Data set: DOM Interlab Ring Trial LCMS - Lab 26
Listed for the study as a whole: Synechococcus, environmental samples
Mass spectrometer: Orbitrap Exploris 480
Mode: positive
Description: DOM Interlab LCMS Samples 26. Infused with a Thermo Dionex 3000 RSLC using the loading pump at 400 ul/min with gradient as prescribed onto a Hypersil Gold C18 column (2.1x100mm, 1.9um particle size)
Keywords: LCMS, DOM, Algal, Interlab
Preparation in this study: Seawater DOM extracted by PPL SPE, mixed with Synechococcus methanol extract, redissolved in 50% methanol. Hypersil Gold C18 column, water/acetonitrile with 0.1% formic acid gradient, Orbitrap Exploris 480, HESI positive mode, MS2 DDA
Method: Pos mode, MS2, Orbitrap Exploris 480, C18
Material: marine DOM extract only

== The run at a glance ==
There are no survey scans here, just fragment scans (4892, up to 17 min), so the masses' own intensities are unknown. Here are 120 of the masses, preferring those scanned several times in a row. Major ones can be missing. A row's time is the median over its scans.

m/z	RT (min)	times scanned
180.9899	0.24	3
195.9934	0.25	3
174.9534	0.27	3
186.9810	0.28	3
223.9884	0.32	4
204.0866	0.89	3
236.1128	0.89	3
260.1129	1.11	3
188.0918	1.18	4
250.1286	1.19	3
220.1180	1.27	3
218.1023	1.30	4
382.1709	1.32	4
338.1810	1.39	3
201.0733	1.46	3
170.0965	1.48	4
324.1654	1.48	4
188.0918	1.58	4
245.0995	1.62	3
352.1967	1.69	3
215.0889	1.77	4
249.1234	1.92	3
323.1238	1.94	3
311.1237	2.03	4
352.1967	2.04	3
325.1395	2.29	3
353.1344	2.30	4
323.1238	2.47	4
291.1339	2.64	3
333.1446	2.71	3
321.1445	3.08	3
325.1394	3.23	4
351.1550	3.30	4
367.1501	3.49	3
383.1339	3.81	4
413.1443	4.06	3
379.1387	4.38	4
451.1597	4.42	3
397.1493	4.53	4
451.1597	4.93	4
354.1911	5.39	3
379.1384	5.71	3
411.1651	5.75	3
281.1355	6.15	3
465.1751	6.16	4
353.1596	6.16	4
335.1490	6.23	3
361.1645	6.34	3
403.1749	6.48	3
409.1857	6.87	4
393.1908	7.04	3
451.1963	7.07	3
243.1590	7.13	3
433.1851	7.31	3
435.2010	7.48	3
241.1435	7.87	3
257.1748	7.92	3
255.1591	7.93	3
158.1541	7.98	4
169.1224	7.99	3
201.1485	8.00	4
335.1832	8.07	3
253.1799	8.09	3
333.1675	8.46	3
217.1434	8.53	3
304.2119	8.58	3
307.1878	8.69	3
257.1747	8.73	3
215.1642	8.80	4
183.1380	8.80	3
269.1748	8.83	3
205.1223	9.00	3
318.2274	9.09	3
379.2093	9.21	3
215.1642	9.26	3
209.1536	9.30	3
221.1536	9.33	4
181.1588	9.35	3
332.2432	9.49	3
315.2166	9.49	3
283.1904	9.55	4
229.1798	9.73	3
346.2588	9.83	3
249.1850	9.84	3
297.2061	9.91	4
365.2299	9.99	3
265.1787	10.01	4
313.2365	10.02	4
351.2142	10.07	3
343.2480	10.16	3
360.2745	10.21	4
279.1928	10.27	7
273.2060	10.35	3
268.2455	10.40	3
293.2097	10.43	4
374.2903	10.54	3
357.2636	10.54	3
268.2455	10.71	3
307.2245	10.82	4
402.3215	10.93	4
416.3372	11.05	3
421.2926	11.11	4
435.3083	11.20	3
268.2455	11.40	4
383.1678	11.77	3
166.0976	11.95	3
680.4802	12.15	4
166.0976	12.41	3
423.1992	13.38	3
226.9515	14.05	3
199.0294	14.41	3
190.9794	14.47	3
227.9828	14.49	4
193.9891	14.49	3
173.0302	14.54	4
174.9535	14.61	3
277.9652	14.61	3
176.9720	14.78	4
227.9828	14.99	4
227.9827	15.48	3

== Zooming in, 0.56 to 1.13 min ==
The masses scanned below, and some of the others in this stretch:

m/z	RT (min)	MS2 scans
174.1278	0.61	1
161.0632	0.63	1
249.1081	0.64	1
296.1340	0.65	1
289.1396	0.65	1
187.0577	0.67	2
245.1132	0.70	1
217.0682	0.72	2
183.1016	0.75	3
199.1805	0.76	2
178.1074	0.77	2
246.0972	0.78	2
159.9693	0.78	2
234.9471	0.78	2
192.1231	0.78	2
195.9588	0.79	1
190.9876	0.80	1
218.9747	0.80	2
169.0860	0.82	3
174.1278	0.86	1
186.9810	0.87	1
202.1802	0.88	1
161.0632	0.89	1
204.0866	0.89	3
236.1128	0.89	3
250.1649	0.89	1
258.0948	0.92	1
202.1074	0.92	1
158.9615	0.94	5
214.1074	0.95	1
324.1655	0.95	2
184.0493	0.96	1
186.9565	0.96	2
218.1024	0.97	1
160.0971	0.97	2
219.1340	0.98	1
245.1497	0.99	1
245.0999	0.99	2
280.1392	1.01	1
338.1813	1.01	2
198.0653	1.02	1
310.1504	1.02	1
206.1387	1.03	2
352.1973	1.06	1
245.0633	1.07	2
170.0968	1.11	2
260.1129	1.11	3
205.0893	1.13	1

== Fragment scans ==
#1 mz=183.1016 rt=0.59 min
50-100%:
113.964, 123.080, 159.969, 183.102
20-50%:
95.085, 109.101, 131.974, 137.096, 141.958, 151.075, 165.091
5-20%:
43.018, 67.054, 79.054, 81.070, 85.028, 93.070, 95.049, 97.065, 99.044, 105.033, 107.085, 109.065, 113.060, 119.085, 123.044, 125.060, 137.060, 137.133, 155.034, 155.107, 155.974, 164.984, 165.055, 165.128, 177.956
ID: Ion C10H15O3+, likely [M+H]+ of C10H14O3; structure open. This scan alone may not settle the call. (p = 0.76).
Assigned peaks: 43.018 C2H3O+ | 67.054 C5H7+ | 79.054 C6H7+ | 81.070 C6H9+ | 85.028 C4H5O2+ loss of C6H10O | 93.070 C7H9+ loss of C3H6O3 | 95.049 C6H7O+ loss of C4H8O2 | 95.085 C7H11+ loss of C3H4O3 | 97.065 C6H9O+ loss of C4H6O2 | 99.044 C5H7O2+ loss of C5H8O | 105.033 C7H5O+ | 107.085 C8H11+ loss of C2H4O3 | 109.065 C7H9O+ loss of C3H6O2 | 109.101 C8H13+ loss of C2H2O3 | 113.060 C6H9O2+ loss of C4H6O | 119.085 C9H11+ loss of CH2O2 + H2O | 123.044 C7H7O2+ loss of C3H8O | 123.080 C8H11O+ loss of C2H4O2 | 125.060 C7H9O2+ loss of C3H6O | 137.060 C8H9O2+ loss of C2H6O | 137.096 C9H13O+ loss of CH2O2 | 151.075 C9H11O2+ loss of CH4O | 155.107 C9H15O2+ loss of CO | 165.091 C10H13O2+ loss of H2O | 183.102 C10H15O3+ (precursor)

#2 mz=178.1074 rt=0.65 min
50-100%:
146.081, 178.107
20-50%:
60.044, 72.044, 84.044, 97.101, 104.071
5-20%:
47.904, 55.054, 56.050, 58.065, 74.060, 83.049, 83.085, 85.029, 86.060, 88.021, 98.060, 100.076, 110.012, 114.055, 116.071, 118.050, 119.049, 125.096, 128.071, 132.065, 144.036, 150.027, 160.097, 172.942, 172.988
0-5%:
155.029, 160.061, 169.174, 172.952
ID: Ion C7H16NO4+, likely [M+H]+ of C7H15NO4; structure open. (p = 0.85).
Assigned peaks: 55.054 C4H7+ | 56.050 C3H6N+ | 58.065 C3H8N+ | 60.044 C2H6NO+ | 72.044 C3H6NO+ | 74.060 C3H8NO+ | 83.049 C5H7O+ | 83.085 C6H11+ loss of CH5NO4 | 84.044 C4H6NO+ | 85.029 C4H5O2+ | 86.060 C4H8NO+ loss of C3H8O3 | 98.060 C5H8NO+ | 100.076 C5H10NO+ loss of C2H6O3 | 104.071 C4H10NO2+ loss of C3H6O2 | 114.055 C5H8NO2+ | 116.071 C5H10NO2+ loss of C2H6O2 | 118.050 C4H8NO3+ loss of C3H8O | 128.071 C6H10NO2+ | 132.065 C5H10NO3+ loss of C2H6O | 146.081 C6H12NO3+ loss of CH4O | 160.097 C7H14NO3+ loss of H2O | 178.107 C7H16NO4+ (precursor)

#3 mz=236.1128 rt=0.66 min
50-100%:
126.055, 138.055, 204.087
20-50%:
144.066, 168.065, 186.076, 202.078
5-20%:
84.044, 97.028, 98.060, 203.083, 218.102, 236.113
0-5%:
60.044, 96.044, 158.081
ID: Likely Methyl 2-acetamido-2-deoxy-glucopyranoside, COC1OC(CO)C(O)C(O)C1NC(C)=O or a close isomer (C9H17NO6, [M+H]+). (p = 0.76).
Assigned peaks: 84.044 C4H6NO+ | 96.044 C5H6NO+ | 97.028 C5H5O2+ | 98.060 C5H8NO+ | 126.055 C6H8NO2+ | 138.055 C7H8NO2+ | 144.066 C6H10NO3+ loss of C3H8O3 | 168.065 C8H10NO3+ | 186.076 C8H12NO4+ | 204.087 C8H14NO5+ loss of CH4O | 218.102 C9H16NO5+ loss of H2O | 236.113 C9H18NO6+ (precursor)

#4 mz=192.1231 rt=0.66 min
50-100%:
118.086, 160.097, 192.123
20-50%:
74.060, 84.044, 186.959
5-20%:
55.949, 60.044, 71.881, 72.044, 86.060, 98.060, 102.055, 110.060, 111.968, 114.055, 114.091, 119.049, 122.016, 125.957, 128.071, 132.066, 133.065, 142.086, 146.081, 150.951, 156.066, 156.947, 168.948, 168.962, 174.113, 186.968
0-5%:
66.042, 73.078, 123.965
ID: Composition C8H18NO4+; not identified further. (p = 1.00).
Assigned peaks: 60.044 C2H6NO+ | 72.044 C3H6NO+ | 74.060 C3H8NO+ | 84.044 C4H6NO+ | 86.060 C4H8NO+ | 98.060 C5H8NO+ | 102.055 C4H8NO2+ loss of C4H10O2 | 110.060 C6H8NO+ | 114.055 C5H8NO2+ | 114.091 C6H12NO+ loss of C2H6O3 | 118.086 C5H12NO2+ loss of C3H6O2 | 128.071 C6H10NO2+ | 132.066 C5H10NO3+ loss of C3H8O | 142.086 C7H12NO2+ | 146.081 C6H12NO3+ loss of C2H6O | 160.097 C7H14NO3+ loss of CH4O | 174.113 C8H16NO3+ loss of H2O | 192.123 C8H18NO4+ (precursor)

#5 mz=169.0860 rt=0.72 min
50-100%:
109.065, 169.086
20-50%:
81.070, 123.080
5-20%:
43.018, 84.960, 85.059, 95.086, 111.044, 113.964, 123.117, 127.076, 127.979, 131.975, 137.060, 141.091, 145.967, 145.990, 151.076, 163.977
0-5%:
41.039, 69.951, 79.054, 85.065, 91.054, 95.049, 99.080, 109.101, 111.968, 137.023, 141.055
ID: Ion C9H13O3+, likely [M+H]+ of C9H12O3; structure open. (p = 0.79).
Candidates for C9H12O3 [M+H]+, with the chance of each: 13% 3-methyl-2-(3-oxobutyl)-2H-furan-5-one, CC(=O)CCC1OC(=O)C=C1C | 13% 3,5-dimethyl-5-(2-oxopropyl)furan-2-one, CC(=O)CC1(C)C=C(C)C(=O)O1 | 5% CC(=O)CCC1=C(C)COC1=O (in silico) | 69% none of these
Assigned peaks: 43.018 C2H3O+ | 81.070 C6H9+ loss of C3H4O3 | 91.054 C7H7+ loss of C2H6O3 | 95.049 C6H7O+ loss of C3H6O2 | 95.086 C7H11+ loss of C2H2O3 | 109.065 C7H9O+ loss of C2H4O2 | 111.044 C6H7O2+ loss of C3H6O | 123.080 C8H11O+ loss of CH2O2 | 127.076 C7H11O2+ loss of C2H2O | 137.060 C8H9O2+ loss of CH4O | 141.091 C8H13O2+ loss of CO | 151.076 C9H11O2+ loss of H2O | 169.086 C9H13O3+ (precursor)

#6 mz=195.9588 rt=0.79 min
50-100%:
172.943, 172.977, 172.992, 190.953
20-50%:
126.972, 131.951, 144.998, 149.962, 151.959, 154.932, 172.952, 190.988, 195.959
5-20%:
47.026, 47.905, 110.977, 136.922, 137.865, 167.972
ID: Likely inorganic or metal-containing ion. (p = 0.80)

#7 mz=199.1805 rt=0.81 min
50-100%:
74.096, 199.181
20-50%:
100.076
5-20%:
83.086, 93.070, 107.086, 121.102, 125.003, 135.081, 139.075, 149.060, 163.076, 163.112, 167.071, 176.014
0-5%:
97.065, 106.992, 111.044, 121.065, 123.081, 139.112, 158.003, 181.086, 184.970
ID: Ion C11H23N2O+, likely [M+H]+ of C11H22N2O; structure open. (p = 0.93).
Candidates for C11H22N2O [M+H]+, with the chance of each: 24% 3-cyclohexyl-1,1-diethylurea, CCN(CC)C(=O)NC1CCCCC1 | 6% 3-(cyclopentylmethyl)-1,1-diethylurea, CCN(CC)C(=O)NCC1CCCC1 | 70% none of these
Assigned peaks: 74.096 C4H12N+ | 83.086 C6H11+ | 93.070 C7H9+ | 97.065 C6H9O+ | 100.076 C5H10NO+ loss of C6H13N | 107.086 C8H11+ | 121.102 C9H13+ | 139.112 C9H15O+ loss of C2H8N2 | 199.181 C11H23N2O+ (precursor)

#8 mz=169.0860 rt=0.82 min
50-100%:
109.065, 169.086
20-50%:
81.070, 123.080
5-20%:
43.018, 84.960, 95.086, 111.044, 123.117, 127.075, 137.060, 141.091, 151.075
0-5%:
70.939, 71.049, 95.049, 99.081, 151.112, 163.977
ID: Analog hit: Vanylglycol | COc1cc(C(O)CO)ccc1O | [M+H-H2O]+ | delta +2.0157 | +H2. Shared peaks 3, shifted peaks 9. That gives C9H13O3+. Most simply two more hydrogens (a reduced form), position undetermined. The formula is firmer than the structure.
Assigned peaks: 81.070 C6H9+ loss of C3H4O3 | 95.049 C6H7O+ loss of C3H6O2 | 95.086 C7H11+ loss of C2H2O3 | 99.081 C6H11O+ loss of C3H2O2 | 109.065 C7H9O+ loss of C2H4O2 | 111.044 C6H7O2+ loss of C3H6O | 123.080 C8H11O+ loss of CH2O2 | 127.075 C7H11O2+ loss of C2H2O | 137.060 C8H9O2+ loss of CH4O | 141.091 C8H13O2+ loss of CO | 151.075 C9H11O2+ loss of H2O | 169.086 C9H13O3+ (precursor)

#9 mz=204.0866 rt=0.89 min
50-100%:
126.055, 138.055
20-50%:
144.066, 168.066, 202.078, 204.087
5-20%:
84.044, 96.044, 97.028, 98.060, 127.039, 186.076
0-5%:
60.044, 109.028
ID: Composition C8H14NO5+; not identified further. (p = 1.00). Likely class: Organooxygen compounds. May be an in-source fragment.
Assigned peaks: 60.044 C2H6NO+ | 84.044 C4H6NO+ | 96.044 C5H6NO+ | 97.028 C5H5O2+ | 98.060 C5H8NO+ | 126.055 C6H8NO2+ loss of C2H6O3 | 127.039 C6H7O3+ loss of C2H7NO2 | 138.055 C7H8NO2+ | 144.066 C6H10NO3+ loss of C2H4O2 | 168.066 C8H10NO3+ loss of 2 H2O | 186.076 C8H12NO4+ loss of H2O | 204.087 C8H14NO5+ (precursor)

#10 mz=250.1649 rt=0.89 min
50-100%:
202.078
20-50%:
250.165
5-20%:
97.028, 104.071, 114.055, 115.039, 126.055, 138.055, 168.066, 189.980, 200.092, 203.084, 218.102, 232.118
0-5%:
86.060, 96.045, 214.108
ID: By mass alone: 104.071 C4H10NO2+.

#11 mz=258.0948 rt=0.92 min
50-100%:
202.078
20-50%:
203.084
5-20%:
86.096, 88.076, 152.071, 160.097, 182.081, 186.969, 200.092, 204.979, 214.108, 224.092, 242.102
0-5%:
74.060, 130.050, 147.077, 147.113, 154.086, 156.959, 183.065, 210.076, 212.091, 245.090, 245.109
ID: This mass peaks at the same time as that of scan 3, and the two masses fit one molecule, C9H17NO6, as [M+H]+ there and [M+Na]+ here. That would make the ion C9H17NNaO6+.

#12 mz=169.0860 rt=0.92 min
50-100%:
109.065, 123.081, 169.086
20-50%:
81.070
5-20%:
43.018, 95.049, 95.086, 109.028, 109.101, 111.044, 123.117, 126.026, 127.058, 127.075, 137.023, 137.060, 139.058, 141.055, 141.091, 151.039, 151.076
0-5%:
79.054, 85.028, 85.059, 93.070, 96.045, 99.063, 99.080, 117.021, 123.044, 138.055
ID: Ion C9H13O3+, likely [M+H]+ of C9H12O3; structure open. (p = 0.80).
Candidates for C9H12O3 [M+H]+, with the chance of each: 27% 3-methyl-2-(3-oxobutyl)-2H-furan-5-one, CC(=O)CCC1OC(=O)C=C1C | 14% 3,5-dimethyl-5-(2-oxopropyl)furan-2-one, CC(=O)CC1(C)C=C(C)C(=O)O1 | 5% CC(=O)CCC1=C(C)COC1=O (in silico) | 54% none of these
Assigned peaks: 43.018 C2H3O+ | 81.070 C6H9+ loss of C3H4O3 | 95.049 C6H7O+ loss of C3H6O2 | 95.086 C7H11+ loss of C2H2O3 | 109.028 C6H5O2+ loss of C3H8O | 109.065 C7H9O+ loss of C2H4O2 | 111.044 C6H7O2+ loss of C3H6O | 123.044 C7H7O2+ loss of C2H6O | 123.081 C8H11O+ loss of CH2O2 | 127.075 C7H11O2+ loss of C2H2O | 137.060 C8H9O2+ loss of CH4O | 141.055 C7H9O3+ loss of C2H4 | 141.091 C8H13O2+ loss of CO | 151.076 C9H11O2+ loss of H2O | 169.086 C9H13O3+ (precursor)

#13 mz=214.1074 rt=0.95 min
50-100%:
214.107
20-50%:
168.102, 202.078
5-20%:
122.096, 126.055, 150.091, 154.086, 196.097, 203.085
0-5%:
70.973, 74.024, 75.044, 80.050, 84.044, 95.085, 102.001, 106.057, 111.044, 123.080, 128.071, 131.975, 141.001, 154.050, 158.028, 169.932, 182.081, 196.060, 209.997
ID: Composition C10H16NO4+; not identified further. (p = 1.00).
Assigned peaks: 74.024 C2H4NO2+ | 80.050 C5H6N+ | 84.044 C4H6NO+ | 95.085 C7H11+ | 122.096 C8H12N+ loss of C2H4O4 | 123.080 C8H11O+ loss of C2H5NO3 | 126.055 C6H8NO2+ loss of C4H8O2 | 128.071 C6H10NO2+ loss of C4H6O2 | 150.091 C9H12NO+ loss of CH2O2 + H2O | 154.050 C7H8NO3+ loss of C3H8O | 154.086 C8H12NO2+ loss of C2H4O2 | 168.102 C9H14NO2+ loss of CH2O2 | 182.081 C9H12NO3+ loss of CH4O | 196.097 C10H14NO3+ loss of H2O | 214.107 C10H16NO4+ (precursor)

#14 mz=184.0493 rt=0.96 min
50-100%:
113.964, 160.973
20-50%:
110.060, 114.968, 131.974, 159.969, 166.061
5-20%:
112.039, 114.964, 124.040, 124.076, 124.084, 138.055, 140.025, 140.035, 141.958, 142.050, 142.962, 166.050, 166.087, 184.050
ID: By mass alone: 142.050 C6H8NO3+, 138.055 C7H8NO2+, 124.040 C6H6NO2+, 112.039 C5H6NO2+, 110.060 C6H8NO+.

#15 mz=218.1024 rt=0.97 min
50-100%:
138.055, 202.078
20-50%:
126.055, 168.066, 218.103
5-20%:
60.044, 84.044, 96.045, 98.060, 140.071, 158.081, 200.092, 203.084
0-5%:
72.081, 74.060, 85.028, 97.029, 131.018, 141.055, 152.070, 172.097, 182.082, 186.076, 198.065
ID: Composition C9H16NO5+; not identified further. May be an in-source fragment. (p = 1.00).
Assigned peaks: 60.044 C2H6NO+ | 84.044 C4H6NO+ | 85.028 C4H5O2+ | 96.045 C5H6NO+ | 97.029 C5H5O2+ | 98.060 C5H8NO+ | 126.055 C6H8NO2+ loss of C3H8O3 | 138.055 C7H8NO2+ | 140.071 C7H10NO2+ loss of C2H6O3 | 158.081 C7H12NO3+ loss of C2H4O2 | 168.066 C8H10NO3+ | 172.097 C8H14NO3+ loss of CH2O2 | 186.076 C8H12NO4+ loss of CH4O | 200.092 C9H14NO4+ loss of H2O | 218.103 C9H16NO5+ (precursor)

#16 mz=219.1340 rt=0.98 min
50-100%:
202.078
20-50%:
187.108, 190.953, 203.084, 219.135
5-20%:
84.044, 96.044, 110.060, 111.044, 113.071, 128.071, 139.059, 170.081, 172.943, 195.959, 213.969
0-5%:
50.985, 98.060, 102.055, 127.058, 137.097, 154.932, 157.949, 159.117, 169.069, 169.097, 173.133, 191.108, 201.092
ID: Composition C9H19N2O4+; not identified further. Another ion of the same compound would help confirm this. Much of the strong signal is not assigned to this ion.

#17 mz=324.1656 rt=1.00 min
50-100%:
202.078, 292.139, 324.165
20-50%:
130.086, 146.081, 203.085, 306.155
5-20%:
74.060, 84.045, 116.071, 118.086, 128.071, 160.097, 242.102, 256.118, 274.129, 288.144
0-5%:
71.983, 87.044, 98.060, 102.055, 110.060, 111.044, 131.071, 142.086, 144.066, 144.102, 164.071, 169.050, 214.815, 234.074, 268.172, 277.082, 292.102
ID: Tentative composition C13H26NO8+. (p = 0.55).
Assigned peaks: 74.060 C3H8NO+ | 84.045 C4H6NO+ | 111.044 C6H7O2+ | 116.071 C5H10NO2+ | 118.086 C5H12NO2+ | 128.071 C6H10NO2+ | 130.086 C6H12NO2+ | 142.086 C7H12NO2+ | 146.081 C6H12NO3+ | 160.097 C7H14NO3+ | 242.102 C11H16NO5+ | 256.118 C12H18NO5+ | 274.129 C12H20NO6+ | 288.144 C13H22NO6+ loss of 2 H2O | 292.139 C12H22NO7+ loss of CH4O | 306.155 C13H24NO7+ loss of H2O | 324.165 C13H26NO8+ (precursor)

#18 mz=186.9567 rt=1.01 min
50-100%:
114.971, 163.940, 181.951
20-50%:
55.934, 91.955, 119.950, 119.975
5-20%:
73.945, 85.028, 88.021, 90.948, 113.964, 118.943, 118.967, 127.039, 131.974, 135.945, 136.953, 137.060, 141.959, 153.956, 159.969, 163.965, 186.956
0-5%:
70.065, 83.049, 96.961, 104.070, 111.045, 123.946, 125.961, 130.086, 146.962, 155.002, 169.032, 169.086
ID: Likely inorganic or metal-containing ion. (p = 0.80)

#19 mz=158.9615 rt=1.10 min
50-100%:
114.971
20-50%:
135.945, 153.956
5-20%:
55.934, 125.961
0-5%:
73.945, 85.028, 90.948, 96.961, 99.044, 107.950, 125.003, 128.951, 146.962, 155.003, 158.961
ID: Likely salt cluster ion. (p = 0.80)

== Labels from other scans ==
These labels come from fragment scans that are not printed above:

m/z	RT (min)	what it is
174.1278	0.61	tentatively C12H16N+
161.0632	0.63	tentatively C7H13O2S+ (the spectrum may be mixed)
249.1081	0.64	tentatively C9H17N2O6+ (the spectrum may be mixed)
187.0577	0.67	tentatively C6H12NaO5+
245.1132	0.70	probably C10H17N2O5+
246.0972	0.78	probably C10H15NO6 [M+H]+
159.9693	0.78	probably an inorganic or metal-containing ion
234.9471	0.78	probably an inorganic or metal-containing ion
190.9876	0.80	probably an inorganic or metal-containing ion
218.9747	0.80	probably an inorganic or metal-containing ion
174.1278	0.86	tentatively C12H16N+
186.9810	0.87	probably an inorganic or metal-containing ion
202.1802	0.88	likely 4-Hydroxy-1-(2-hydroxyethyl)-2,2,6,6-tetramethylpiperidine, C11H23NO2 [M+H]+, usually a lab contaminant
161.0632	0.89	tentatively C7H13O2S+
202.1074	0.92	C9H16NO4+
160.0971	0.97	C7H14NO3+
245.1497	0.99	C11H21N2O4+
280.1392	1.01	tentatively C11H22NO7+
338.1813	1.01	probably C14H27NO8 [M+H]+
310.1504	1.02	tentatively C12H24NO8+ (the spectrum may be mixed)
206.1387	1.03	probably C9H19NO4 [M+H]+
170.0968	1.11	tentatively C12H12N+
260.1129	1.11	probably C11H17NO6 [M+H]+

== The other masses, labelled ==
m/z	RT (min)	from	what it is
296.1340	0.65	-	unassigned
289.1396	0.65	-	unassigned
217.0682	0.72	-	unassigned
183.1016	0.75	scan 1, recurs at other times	probably C10H14O3 [M+H]+ (perhaps background, or a peak's tail)
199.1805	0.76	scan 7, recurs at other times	probably C11H22N2O [M+H]+ (perhaps background, or a peak's tail)
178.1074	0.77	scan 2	probably C7H15NO4 [M+H]+
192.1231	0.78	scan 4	C8H18NO4+
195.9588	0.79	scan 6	probably an inorganic or metal-containing ion
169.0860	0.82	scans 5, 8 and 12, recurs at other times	probably C9H12O3 [M+H]+ (perhaps background, or a peak's tail)
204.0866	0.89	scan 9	C8H14NO5+
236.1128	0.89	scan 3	likely Methyl 2-acetamido-2-deoxy-glucopyranoside or an isomer, C9H17NO6 [M+H]+
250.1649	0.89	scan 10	unassigned
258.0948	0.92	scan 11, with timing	probably [M+Na]+ of the molecule that gives 236.1128 (likely Methyl 2-acetamido-2-deoxy-glucopyranoside or an isomer)
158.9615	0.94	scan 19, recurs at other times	probably a salt cluster ion (perhaps background, or a peak's tail)
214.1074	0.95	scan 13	C10H16NO4+
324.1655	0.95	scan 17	tentatively C13H26NO8+
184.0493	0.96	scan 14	unassigned
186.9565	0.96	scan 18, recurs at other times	probably an inorganic or metal-containing ion (perhaps background, or a peak's tail)
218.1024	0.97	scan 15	C9H16NO5+
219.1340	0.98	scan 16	probably C9H19N2O4+ (the spectrum may be mixed)
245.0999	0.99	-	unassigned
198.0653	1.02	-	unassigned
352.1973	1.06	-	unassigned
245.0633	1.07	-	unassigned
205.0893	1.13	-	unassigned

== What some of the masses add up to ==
- At 0.89 min, 2 masses probably come from one molecule, likely Methyl 2-acetamido-2-deoxy-glucopyranoside or an isomer (C9H17NO6): 236.1128 [M+H]+ and 258.0948 [M+Na]+.